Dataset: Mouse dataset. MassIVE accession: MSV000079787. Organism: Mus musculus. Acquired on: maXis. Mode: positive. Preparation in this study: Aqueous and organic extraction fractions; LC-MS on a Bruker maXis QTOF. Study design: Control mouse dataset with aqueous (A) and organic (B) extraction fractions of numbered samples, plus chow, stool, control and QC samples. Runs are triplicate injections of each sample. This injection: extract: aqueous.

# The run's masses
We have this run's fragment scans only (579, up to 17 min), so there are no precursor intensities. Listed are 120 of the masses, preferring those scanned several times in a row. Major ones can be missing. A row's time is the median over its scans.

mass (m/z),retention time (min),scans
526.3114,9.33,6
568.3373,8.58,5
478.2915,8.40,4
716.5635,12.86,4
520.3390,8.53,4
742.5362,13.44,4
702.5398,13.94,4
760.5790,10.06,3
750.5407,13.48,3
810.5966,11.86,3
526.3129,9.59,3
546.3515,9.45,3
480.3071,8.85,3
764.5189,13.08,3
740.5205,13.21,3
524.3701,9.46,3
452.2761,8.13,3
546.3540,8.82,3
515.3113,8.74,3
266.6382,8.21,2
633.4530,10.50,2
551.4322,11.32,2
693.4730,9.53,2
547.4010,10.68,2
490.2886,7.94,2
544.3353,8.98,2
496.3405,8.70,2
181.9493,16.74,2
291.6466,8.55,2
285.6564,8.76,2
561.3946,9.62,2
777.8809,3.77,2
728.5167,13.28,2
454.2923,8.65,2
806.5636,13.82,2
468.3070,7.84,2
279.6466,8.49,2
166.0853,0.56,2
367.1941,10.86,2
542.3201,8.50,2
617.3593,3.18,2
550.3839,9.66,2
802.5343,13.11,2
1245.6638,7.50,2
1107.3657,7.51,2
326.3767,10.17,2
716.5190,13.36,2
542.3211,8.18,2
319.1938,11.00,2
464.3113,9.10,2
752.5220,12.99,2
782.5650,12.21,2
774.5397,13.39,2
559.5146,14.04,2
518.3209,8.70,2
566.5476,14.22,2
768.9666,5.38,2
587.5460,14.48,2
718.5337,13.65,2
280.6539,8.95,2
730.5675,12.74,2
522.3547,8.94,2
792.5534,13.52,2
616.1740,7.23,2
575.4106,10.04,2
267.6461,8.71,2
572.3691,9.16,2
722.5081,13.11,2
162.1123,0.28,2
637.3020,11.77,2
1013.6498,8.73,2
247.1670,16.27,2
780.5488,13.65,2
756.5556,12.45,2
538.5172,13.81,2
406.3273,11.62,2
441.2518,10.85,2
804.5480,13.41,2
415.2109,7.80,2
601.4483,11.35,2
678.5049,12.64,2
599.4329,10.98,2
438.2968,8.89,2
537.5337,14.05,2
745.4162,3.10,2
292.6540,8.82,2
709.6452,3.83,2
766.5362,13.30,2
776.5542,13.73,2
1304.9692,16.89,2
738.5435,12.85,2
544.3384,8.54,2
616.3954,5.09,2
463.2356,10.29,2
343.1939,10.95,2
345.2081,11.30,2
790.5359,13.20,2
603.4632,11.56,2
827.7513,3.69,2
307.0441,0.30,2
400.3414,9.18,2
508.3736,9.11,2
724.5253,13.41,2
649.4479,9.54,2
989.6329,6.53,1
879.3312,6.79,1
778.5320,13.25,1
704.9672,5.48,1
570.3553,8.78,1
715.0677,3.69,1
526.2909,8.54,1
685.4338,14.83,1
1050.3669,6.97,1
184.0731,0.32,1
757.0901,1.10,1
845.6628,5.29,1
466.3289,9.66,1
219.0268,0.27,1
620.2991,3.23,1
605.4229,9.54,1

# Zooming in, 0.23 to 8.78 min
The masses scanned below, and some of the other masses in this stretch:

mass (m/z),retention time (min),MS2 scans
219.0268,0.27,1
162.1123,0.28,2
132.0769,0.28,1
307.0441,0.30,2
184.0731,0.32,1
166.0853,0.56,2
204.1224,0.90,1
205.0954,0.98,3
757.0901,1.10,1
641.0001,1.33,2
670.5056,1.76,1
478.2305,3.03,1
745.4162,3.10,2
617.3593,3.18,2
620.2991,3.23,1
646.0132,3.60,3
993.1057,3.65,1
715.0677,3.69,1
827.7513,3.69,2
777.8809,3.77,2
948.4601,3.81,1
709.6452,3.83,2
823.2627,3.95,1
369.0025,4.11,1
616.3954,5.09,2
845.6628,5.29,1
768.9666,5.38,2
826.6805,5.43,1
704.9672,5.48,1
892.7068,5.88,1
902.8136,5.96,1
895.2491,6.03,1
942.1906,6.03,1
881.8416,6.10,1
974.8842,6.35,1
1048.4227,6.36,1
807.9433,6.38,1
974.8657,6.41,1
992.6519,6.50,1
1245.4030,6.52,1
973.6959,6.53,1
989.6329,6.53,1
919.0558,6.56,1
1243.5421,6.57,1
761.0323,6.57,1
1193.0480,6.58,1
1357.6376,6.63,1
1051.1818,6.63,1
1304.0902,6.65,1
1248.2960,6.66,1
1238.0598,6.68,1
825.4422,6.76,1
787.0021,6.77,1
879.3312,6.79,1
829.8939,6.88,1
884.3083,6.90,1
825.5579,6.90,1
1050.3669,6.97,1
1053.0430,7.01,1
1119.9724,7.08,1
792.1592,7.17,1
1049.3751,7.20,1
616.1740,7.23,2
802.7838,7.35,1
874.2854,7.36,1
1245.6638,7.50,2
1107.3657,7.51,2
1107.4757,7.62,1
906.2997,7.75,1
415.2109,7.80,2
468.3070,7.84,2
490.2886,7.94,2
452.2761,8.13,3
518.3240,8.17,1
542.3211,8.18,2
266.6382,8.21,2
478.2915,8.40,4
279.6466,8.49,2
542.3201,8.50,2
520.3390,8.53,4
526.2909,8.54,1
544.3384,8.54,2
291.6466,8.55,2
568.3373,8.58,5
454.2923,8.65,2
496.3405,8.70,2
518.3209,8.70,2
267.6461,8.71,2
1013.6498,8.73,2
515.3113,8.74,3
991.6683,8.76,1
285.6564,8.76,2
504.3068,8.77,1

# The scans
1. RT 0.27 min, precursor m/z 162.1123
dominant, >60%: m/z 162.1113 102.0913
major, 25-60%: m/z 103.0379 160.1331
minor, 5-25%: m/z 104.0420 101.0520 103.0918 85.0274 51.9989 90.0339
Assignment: Ion formula C7H16NO3+; adduct and structure open. Estimated probability 0.98. Class: Organonitrogen compounds. This scan alone may not settle the call.
Peak formulas, by exact mass:
- 85.0274: C4H5O2+
- 102.0913: C5H12NO+ (C2H4O2 lost)
- 103.0379: C4H7O3+ (C3H9N lost)
- 162.1113: precursor

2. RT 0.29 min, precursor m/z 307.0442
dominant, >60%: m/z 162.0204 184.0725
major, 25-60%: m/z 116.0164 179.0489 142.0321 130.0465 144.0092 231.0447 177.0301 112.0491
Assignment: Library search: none. Formula: undetermined. Small ions: 112.0491 C4H6N3O+.

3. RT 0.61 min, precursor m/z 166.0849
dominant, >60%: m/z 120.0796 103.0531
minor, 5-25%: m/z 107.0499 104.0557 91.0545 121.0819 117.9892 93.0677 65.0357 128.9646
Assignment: C9H12NO2+; most likely C9H11NO2 as [M+H]+. No structure assigned. Estimated probability 0.89.
Peak formulas, by exact mass:
- 91.0545: C7H7+ (C2H5NO2 lost)
- 103.0531: C8H7+ (CH5NO2 lost)
- 107.0499: C7H7O+ (C2H5NO lost)
- 120.0796: C8H10N+ (CH2O2 lost)
Possible structures for C9H11NO2 [M+H]+ (probability):
- Phenylalanine, NC(Cc1ccccc1)C(=O)O 13%
- not listed 87%

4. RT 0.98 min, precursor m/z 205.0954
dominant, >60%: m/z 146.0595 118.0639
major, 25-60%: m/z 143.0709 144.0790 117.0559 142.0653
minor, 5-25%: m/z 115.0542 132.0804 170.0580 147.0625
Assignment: Likely Tryptophan, NC(Cc1c[nH]c2ccccc12)C(=O)O (C11H12N2O2, [M+H]+). Estimated probability 0.70. Class: Indoles and derivatives.
Peak formulas, by exact mass:
- 115.0542: C9H7+ (C2H6N2O2 lost)
- 117.0559: C8H7N+•
- 118.0639: C8H8N+ (piece *c1c[nH]c2ccccc12)
- 132.0804: C9H10N+ (piece *Cc1c[nH]c2ccccc12)
- 142.0653: C10H8N+ (CH5NO2 lost)
- 146.0595: C9H8NO+ (C2H5NO lost)
Possible structures for C11H12N2O2 [M+H]+ (probability):
- Tryptophan, NC(Cc1c[nH]c2ccccc12)C(=O)O 70%
- not listed 30%

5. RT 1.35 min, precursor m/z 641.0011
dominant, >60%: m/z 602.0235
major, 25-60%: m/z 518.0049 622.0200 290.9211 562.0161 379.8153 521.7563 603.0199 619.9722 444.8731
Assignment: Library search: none. Formula: undetermined.

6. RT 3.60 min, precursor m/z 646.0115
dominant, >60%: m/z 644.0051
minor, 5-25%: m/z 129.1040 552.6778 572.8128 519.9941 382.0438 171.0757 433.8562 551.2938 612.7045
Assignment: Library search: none. Formula: undetermined.

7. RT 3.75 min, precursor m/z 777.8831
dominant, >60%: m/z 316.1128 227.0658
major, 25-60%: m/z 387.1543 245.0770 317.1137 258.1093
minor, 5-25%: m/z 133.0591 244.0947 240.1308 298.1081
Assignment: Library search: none. Formula: undetermined.

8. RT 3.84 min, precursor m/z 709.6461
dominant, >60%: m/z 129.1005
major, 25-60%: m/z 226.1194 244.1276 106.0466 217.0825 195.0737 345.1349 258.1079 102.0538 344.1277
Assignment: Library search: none. Formula: undetermined. Small ions: 102.0538 C4H8NO2+.

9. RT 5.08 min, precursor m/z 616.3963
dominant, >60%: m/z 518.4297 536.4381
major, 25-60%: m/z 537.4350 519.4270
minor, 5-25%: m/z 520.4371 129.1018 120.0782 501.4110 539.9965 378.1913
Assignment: C31H58N3O7S+; most likely C31H57N3O7S as [M+H]+. No structure assigned. This scan alone may not settle the call. Estimated probability 0.81.
Peak formulas, by exact mass:
- 129.1018: C6H13N2O+
- 378.1913: C17H32NO6S+
- 501.4110: C29H57O6+
- 518.4297: C31H56N3O3+ (H2O4S lost)
- 536.4381: C31H58N3O4+ (SO3 lost)
Possible structures for C31H57N3O7S [M+H]+ (probability):
- CC(CCC(=O)NCCCCNCCCN)C1CCC2C3C(O)CC4CC(OS(=O)(=O)O)CCC4(C)C3CC(O)C12C (in silico) 6%
- CC(CCC(=O)NCCCNCCCCN)C1CCC2C3C(O)CC4CC(OS(=O)(=O)O)CCC4(C)C3CC(O)C12C (in silico) 6%
- not listed 88%

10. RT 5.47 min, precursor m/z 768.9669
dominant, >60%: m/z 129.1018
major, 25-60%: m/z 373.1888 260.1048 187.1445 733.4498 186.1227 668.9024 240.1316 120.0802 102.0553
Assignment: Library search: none. Formula: undetermined. Small ions: 120.0802 C8H10N+, 102.0553 C4H8NO2+. Commonly read as 120.0802 (phenylalanine immonium), though other structures fit.

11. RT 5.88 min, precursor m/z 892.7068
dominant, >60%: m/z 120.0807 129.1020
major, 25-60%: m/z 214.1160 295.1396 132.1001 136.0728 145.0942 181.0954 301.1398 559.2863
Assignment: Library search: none. Formula: undetermined. Small ions: 120.0807 C8H10N+. Commonly read as 120.0807 (phenylalanine immonium), though other structures fit.

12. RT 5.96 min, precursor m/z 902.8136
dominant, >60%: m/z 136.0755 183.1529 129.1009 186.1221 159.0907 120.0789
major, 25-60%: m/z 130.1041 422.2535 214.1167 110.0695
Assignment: Tentative composition C57H108NO6+. Much of the strong signal is not assigned to this ion.

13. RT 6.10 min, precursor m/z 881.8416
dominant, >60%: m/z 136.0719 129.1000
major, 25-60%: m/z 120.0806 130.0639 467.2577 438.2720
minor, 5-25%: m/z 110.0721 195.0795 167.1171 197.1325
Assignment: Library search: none. Formula: undetermined. Small ions: 120.0806 C8H10N+. Commonly read as 120.0806 (phenylalanine immonium), though other structures fit.

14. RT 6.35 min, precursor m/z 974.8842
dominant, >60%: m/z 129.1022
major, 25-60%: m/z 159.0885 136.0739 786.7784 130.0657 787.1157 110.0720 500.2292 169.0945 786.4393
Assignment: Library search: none. Formula: undetermined. Small ions: 130.0657 C9H8N+. Commonly read as 130.0657 (indole methylene), though other structures fit.

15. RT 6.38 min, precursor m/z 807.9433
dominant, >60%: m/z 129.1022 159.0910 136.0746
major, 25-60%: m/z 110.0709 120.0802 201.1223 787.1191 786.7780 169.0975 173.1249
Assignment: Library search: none. Formula: undetermined. Small ions: 159.0910 C10H11N2+, 120.0802 C8H10N+. Commonly read as 159.0910 (tryptophan immonium), 120.0802 (phenylalanine immonium), though other structures fit.

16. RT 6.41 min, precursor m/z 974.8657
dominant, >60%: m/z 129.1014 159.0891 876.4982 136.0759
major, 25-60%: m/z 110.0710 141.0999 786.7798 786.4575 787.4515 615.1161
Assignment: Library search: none. Formula: undetermined. Small ions: 136.0759 C8H10NO+. Commonly read as 136.0759 (tyrosine immonium), though other structures fit.

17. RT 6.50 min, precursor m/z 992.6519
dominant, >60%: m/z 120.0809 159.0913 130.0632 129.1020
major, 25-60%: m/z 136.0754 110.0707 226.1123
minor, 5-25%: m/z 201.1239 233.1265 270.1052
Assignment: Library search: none. Formula: undetermined. Small ions: 120.0809 C8H10N+. Commonly read as 120.0809 (phenylalanine immonium), though other structures fit.

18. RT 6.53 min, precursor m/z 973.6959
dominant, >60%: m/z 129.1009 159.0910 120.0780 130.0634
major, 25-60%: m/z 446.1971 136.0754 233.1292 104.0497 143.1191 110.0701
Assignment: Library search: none. Formula: undetermined. Small ions: 159.0910 C10H11N2+, 104.0497 C7H6N+. Commonly read as 159.0910 (tryptophan immonium), though other structures fit.

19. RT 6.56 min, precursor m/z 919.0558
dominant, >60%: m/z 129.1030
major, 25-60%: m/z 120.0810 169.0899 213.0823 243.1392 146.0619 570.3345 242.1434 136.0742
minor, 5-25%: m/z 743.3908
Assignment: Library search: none. Formula: undetermined. Small ions: 129.1030 C6H13N2O+, 120.0810 C8H10N+. Commonly read as 120.0810 (phenylalanine immonium), though other structures fit.

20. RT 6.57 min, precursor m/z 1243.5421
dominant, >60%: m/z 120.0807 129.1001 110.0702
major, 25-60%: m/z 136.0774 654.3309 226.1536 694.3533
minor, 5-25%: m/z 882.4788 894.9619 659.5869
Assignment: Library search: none. Formula: undetermined. Small ions: 120.0807 C8H10N+. Commonly read as 120.0807 (phenylalanine immonium), though other structures fit.

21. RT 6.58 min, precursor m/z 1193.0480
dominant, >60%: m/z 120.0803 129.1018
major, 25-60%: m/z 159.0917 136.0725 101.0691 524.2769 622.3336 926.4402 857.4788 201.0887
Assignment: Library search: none. Formula: undetermined. Small ions: 120.0803 C8H10N+. Commonly read as 120.0803 (phenylalanine immonium), though other structures fit.

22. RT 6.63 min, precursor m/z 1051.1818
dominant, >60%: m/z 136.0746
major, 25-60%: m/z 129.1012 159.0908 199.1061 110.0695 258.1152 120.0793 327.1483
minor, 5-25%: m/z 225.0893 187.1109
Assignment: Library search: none. Formula: undetermined. Small ions: 159.0908 C10H11N2+. Commonly read as 159.0908 (tryptophan immonium), though other structures fit.

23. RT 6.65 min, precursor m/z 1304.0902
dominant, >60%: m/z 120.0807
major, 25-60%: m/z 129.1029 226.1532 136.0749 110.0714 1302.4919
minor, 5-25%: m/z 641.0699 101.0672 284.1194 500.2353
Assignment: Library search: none. Formula: undetermined. Small ions: 129.1029 C6H13N2O+, 120.0807 C8H10N+. Commonly read as 120.0807 (phenylalanine immonium), though other structures fit.

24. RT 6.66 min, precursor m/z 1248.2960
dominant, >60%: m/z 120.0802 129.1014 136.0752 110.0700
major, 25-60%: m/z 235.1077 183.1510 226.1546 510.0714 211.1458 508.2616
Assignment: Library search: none. Formula: undetermined. Small ions: 120.0802 C8H10N+. Commonly read as 120.0802 (phenylalanine immonium), though other structures fit.

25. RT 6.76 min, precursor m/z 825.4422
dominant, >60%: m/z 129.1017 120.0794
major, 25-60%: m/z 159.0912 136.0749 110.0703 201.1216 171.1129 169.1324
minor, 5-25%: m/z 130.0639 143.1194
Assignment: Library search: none. Formula: undetermined.

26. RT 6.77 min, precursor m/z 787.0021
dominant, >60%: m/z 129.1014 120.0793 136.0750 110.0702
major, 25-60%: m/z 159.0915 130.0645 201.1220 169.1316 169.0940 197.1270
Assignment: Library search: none. Formula: undetermined. Small ions: 130.0645 C9H8N+. Commonly read as 130.0645 (indole methylene), though other structures fit.

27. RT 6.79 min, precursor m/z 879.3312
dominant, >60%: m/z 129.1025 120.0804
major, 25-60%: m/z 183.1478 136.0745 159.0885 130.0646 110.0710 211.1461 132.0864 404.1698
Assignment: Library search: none. Formula: undetermined. Small ions: 130.0646 C9H8N+, 129.1025 C6H13N2O+, 120.0804 C8H10N+. Commonly read as 130.0646 (indole methylene), 120.0804 (phenylalanine immonium), though other structures fit.

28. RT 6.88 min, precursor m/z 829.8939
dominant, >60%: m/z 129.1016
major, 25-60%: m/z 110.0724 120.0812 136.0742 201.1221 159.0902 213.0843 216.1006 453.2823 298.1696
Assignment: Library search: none. Formula: undetermined. Small ions: 120.0812 C8H10N+. Commonly read as 120.0812 (phenylalanine immonium), though other structures fit.

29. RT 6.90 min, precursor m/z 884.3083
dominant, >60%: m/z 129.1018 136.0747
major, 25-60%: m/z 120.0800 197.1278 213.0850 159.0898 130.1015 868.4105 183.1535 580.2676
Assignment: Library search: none. Formula: undetermined. Small ions: 120.0800 C8H10N+. Commonly read as 120.0800 (phenylalanine immonium), though other structures fit.

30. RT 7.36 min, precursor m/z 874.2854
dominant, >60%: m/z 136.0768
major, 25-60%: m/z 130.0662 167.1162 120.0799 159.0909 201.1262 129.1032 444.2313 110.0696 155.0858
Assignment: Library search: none. Formula: undetermined. Small ions: 159.0909 C10H11N2+, 155.0858 C12H11+, 120.0799 C8H10N+. Commonly read as 159.0909 (tryptophan immonium), 120.0799 (phenylalanine immonium), though other structures fit.

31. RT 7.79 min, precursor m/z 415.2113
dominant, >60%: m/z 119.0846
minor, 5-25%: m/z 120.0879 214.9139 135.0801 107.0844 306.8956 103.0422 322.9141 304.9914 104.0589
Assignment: Tentative composition C24H31O6+. Estimated probability 0.58.
Peak formulas, by exact mass:
- 107.0844: C8H11+
- 119.0846: C9H11+
- 135.0801: C9H11O+
Possible structures (probability):
- Dimethyldibenzylidene sorbitol, Cc1ccc(C2OC3COC(c4ccc(C)c(C)c4)OC3C(C(O)CO)O2)cc1C as [M+H]+ 14%
- CCc1ccc(C2OC3COC(c4ccc(CC)cc4)OC3C(C(O)CO)O2)cc1 as [M+H]+ 6%
- Schizandrin, COc1cc2c(c(OC)c1OC)-c1c(cc(OC)c(OC)c1OC)CC(C)(O)C(C)C2 as [M+H-H2O]+ 4%
- not listed 76%

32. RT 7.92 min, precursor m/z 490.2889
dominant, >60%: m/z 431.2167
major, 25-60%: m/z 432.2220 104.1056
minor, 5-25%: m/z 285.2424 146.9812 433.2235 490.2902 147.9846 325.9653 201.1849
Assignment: Likely the lipid LPC 14:0 (C22H46NO7P, [M+Na]+). Estimated probability 0.74.
Peak formulas, by exact mass:
- 104.1056: C5H14NO+
- 146.9812: C2H5NaO4P+
- 201.1849: C12H25O2+
- 285.2424: C17H33O3+
- 431.2167: C19H37NaO7P+ (C3H9N lost)
- 490.2902: precursor

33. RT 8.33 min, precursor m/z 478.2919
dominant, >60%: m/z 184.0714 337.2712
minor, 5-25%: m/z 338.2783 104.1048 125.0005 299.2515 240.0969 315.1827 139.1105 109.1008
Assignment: Tentative composition C23H45NO7P+. Estimated probability 0.88. Class: Glycerophospholipids.
Peak formulas, by exact mass:
- 109.1008: C8H13+
- 125.0005: C2H6O4P+
- 139.1105: C9H15O+
- 184.0714: C5H15NO4P+
- 240.0969: C8H19NO5P+
- 337.2712: C21H37O3+
- 338.2783: C17H41NO3P+

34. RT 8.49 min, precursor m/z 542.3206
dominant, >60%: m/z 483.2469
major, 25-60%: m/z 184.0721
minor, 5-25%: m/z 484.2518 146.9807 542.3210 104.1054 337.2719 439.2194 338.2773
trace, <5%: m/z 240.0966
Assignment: Likely the lipid LPC 18:2 (C26H50NO7P, [M+Na]+). Estimated probability 0.77.
Peak formulas, by exact mass:
- 104.1054: C5H14NO+
- 146.9807: C2H5NaO4P+
- 439.2194: C21H37NaO6P+
- 483.2469: C23H41NaO7P+ (C3H9N lost)
- 542.3210: precursor

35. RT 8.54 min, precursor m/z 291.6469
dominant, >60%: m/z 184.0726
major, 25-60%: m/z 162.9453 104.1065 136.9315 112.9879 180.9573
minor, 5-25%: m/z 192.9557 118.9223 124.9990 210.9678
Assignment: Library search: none. Formula: undetermined.

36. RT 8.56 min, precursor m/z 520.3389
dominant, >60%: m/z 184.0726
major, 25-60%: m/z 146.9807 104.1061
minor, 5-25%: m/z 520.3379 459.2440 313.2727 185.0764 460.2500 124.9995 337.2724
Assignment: Comes out with scan 34, and the two masses fit one molecule, C26H50NO7P, as [M+Na]+ there and [M+H]+ here. A weak lead: LPC 18:2, C26H50NO7P, [M+H]+. Estimated probability 0.53.
Peak formulas, by exact mass:
- 104.1061: C5H14NO+
- 124.9995: C2H6O4P+
- 184.0726: C5H15NO4P+
- 313.2727: C19H37O3+
- 337.2724: C21H37O3+
- 520.3379: precursor

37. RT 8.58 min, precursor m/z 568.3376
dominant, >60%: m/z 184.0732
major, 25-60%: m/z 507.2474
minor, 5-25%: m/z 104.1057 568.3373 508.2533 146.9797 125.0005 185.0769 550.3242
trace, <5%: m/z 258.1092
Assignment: Likely the lipid LPC 22:6 (C30H50NO7P, [M+H]+). Estimated probability 0.76.
Peak formulas, by exact mass:
- 104.1057: C5H14NO+
- 125.0005: C2H6O4P+
- 184.0732: C5H15NO4P+
- 550.3242: C30H49NO6P+ (H2O lost)
- 568.3373: precursor

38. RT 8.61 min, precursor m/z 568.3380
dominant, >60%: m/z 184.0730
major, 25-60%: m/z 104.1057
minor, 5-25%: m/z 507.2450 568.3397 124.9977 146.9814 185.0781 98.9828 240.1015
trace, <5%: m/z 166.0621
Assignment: Likely the lipid LPC 22:6 (C30H50NO7P, [M+H]+). Estimated probability 0.81.
Peak formulas, by exact mass:
- 98.9828: H4O4P+
- 104.1057: C5H14NO+
- 166.0621: C5H13NO3P+
- 184.0730: C5H15NO4P+
- 240.1015: C15H14NO2+
- 568.3397: precursor

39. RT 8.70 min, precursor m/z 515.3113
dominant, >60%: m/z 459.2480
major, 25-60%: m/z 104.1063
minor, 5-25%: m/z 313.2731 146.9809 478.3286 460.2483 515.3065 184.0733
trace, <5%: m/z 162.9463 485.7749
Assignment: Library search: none. Formula: undetermined. Losses from the precursor: C4H8 to 459.2480. Small ions: 104.1063 C5H14NO+. Commonly read as 104.1063 (choline), though other structures fit.

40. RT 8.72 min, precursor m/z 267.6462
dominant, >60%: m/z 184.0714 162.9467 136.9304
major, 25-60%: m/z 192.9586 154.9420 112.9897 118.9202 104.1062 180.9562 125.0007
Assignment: Reads as inorganic or metal-containing ion. This scan alone may not settle the call. Estimated probability 0.70.

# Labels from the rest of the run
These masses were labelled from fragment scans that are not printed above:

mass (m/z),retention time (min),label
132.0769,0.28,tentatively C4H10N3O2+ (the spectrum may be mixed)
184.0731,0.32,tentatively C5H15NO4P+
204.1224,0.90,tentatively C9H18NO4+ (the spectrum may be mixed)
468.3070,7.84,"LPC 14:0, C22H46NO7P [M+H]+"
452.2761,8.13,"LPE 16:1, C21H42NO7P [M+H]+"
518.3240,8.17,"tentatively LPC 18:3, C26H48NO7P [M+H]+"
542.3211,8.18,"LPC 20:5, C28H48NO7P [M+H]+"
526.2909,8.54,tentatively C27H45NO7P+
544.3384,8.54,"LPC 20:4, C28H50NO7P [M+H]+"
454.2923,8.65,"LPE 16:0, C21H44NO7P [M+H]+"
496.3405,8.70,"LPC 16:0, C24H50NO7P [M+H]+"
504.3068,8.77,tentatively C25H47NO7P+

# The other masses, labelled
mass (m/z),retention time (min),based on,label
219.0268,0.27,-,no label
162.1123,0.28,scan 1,probably C7H16NO3+
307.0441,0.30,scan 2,no label
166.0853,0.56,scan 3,probably C9H11NO2 [M+H]+
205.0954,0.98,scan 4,"likely Tryptophan, C11H12N2O2 [M+H]+"
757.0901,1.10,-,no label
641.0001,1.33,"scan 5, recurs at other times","no label (perhaps background, or a peak's tail)"
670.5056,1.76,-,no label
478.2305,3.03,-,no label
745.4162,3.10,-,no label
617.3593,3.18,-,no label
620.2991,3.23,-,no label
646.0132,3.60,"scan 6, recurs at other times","no label (perhaps background, or a peak's tail)"
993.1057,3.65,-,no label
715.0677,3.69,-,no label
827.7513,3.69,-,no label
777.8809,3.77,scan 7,no label
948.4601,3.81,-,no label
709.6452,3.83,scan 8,no label
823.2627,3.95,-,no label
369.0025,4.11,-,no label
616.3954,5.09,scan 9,probably C31H57N3O7S [M+H]+
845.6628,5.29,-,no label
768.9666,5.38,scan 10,no label
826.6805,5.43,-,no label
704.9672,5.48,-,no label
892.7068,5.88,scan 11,no label
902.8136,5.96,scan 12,tentatively C57H108NO6+ (the spectrum may be mixed)
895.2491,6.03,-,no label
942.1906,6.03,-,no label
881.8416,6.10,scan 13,no label
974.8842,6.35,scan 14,no label
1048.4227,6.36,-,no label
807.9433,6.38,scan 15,no label
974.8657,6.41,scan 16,no label
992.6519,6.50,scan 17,no label
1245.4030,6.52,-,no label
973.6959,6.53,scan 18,no label
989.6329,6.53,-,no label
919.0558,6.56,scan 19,no label
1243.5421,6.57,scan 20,no label
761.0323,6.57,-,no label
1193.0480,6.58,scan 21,no label
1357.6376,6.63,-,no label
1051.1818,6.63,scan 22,no label
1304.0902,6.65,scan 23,no label
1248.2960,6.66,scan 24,no label
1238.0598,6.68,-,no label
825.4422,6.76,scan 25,no label
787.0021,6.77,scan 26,no label
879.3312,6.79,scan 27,no label
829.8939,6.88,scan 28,no label
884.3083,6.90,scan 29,no label
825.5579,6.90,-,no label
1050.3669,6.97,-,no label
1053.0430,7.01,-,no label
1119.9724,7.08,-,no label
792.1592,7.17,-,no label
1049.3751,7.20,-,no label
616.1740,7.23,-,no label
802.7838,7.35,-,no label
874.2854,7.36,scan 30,no label
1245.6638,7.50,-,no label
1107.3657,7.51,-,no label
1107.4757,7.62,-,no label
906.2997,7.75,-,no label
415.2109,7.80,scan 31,tentatively C24H31O6+
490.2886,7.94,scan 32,"likely LPC 14:0, C22H46NO7P [M+Na]+"
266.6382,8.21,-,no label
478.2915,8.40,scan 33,tentatively C23H45NO7P+
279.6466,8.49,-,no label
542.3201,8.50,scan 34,"likely LPC 18:2, C26H50NO7P [M+Na]+"
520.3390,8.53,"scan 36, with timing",probably [M+H]+ of the molecule that gives 542.3201 (likely LPC 18:2)
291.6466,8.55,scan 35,no label
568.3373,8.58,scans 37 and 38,"likely LPC 22:6, C30H50NO7P [M+H]+"
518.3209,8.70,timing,probably [M+Na]+ of the molecule that gives 496.3405 (LPC 16:0)
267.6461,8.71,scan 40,probably an inorganic or metal-containing ion
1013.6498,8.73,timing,probably [2M+Na]+ of the molecule that gives 496.3405 (LPC 16:0)
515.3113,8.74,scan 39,no label
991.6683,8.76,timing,probably [2M+H]+ of the molecule that gives 496.3405 (LPC 16:0)
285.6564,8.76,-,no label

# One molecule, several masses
- At 8.50 min, 2 masses probably come from one molecule, likely LPC 18:2 (C26H50NO7P): 542.3201 [M+Na]+ and 520.3390 [M+H]+.
- At 8.70 min, 4 masses probably come from one molecule, LPC 16:0 (C24H50NO7P): 496.3405 [M+H]+, 518.3209 [M+Na]+, 991.6683 [2M+H]+ and 1013.6498 [2M+Na]+.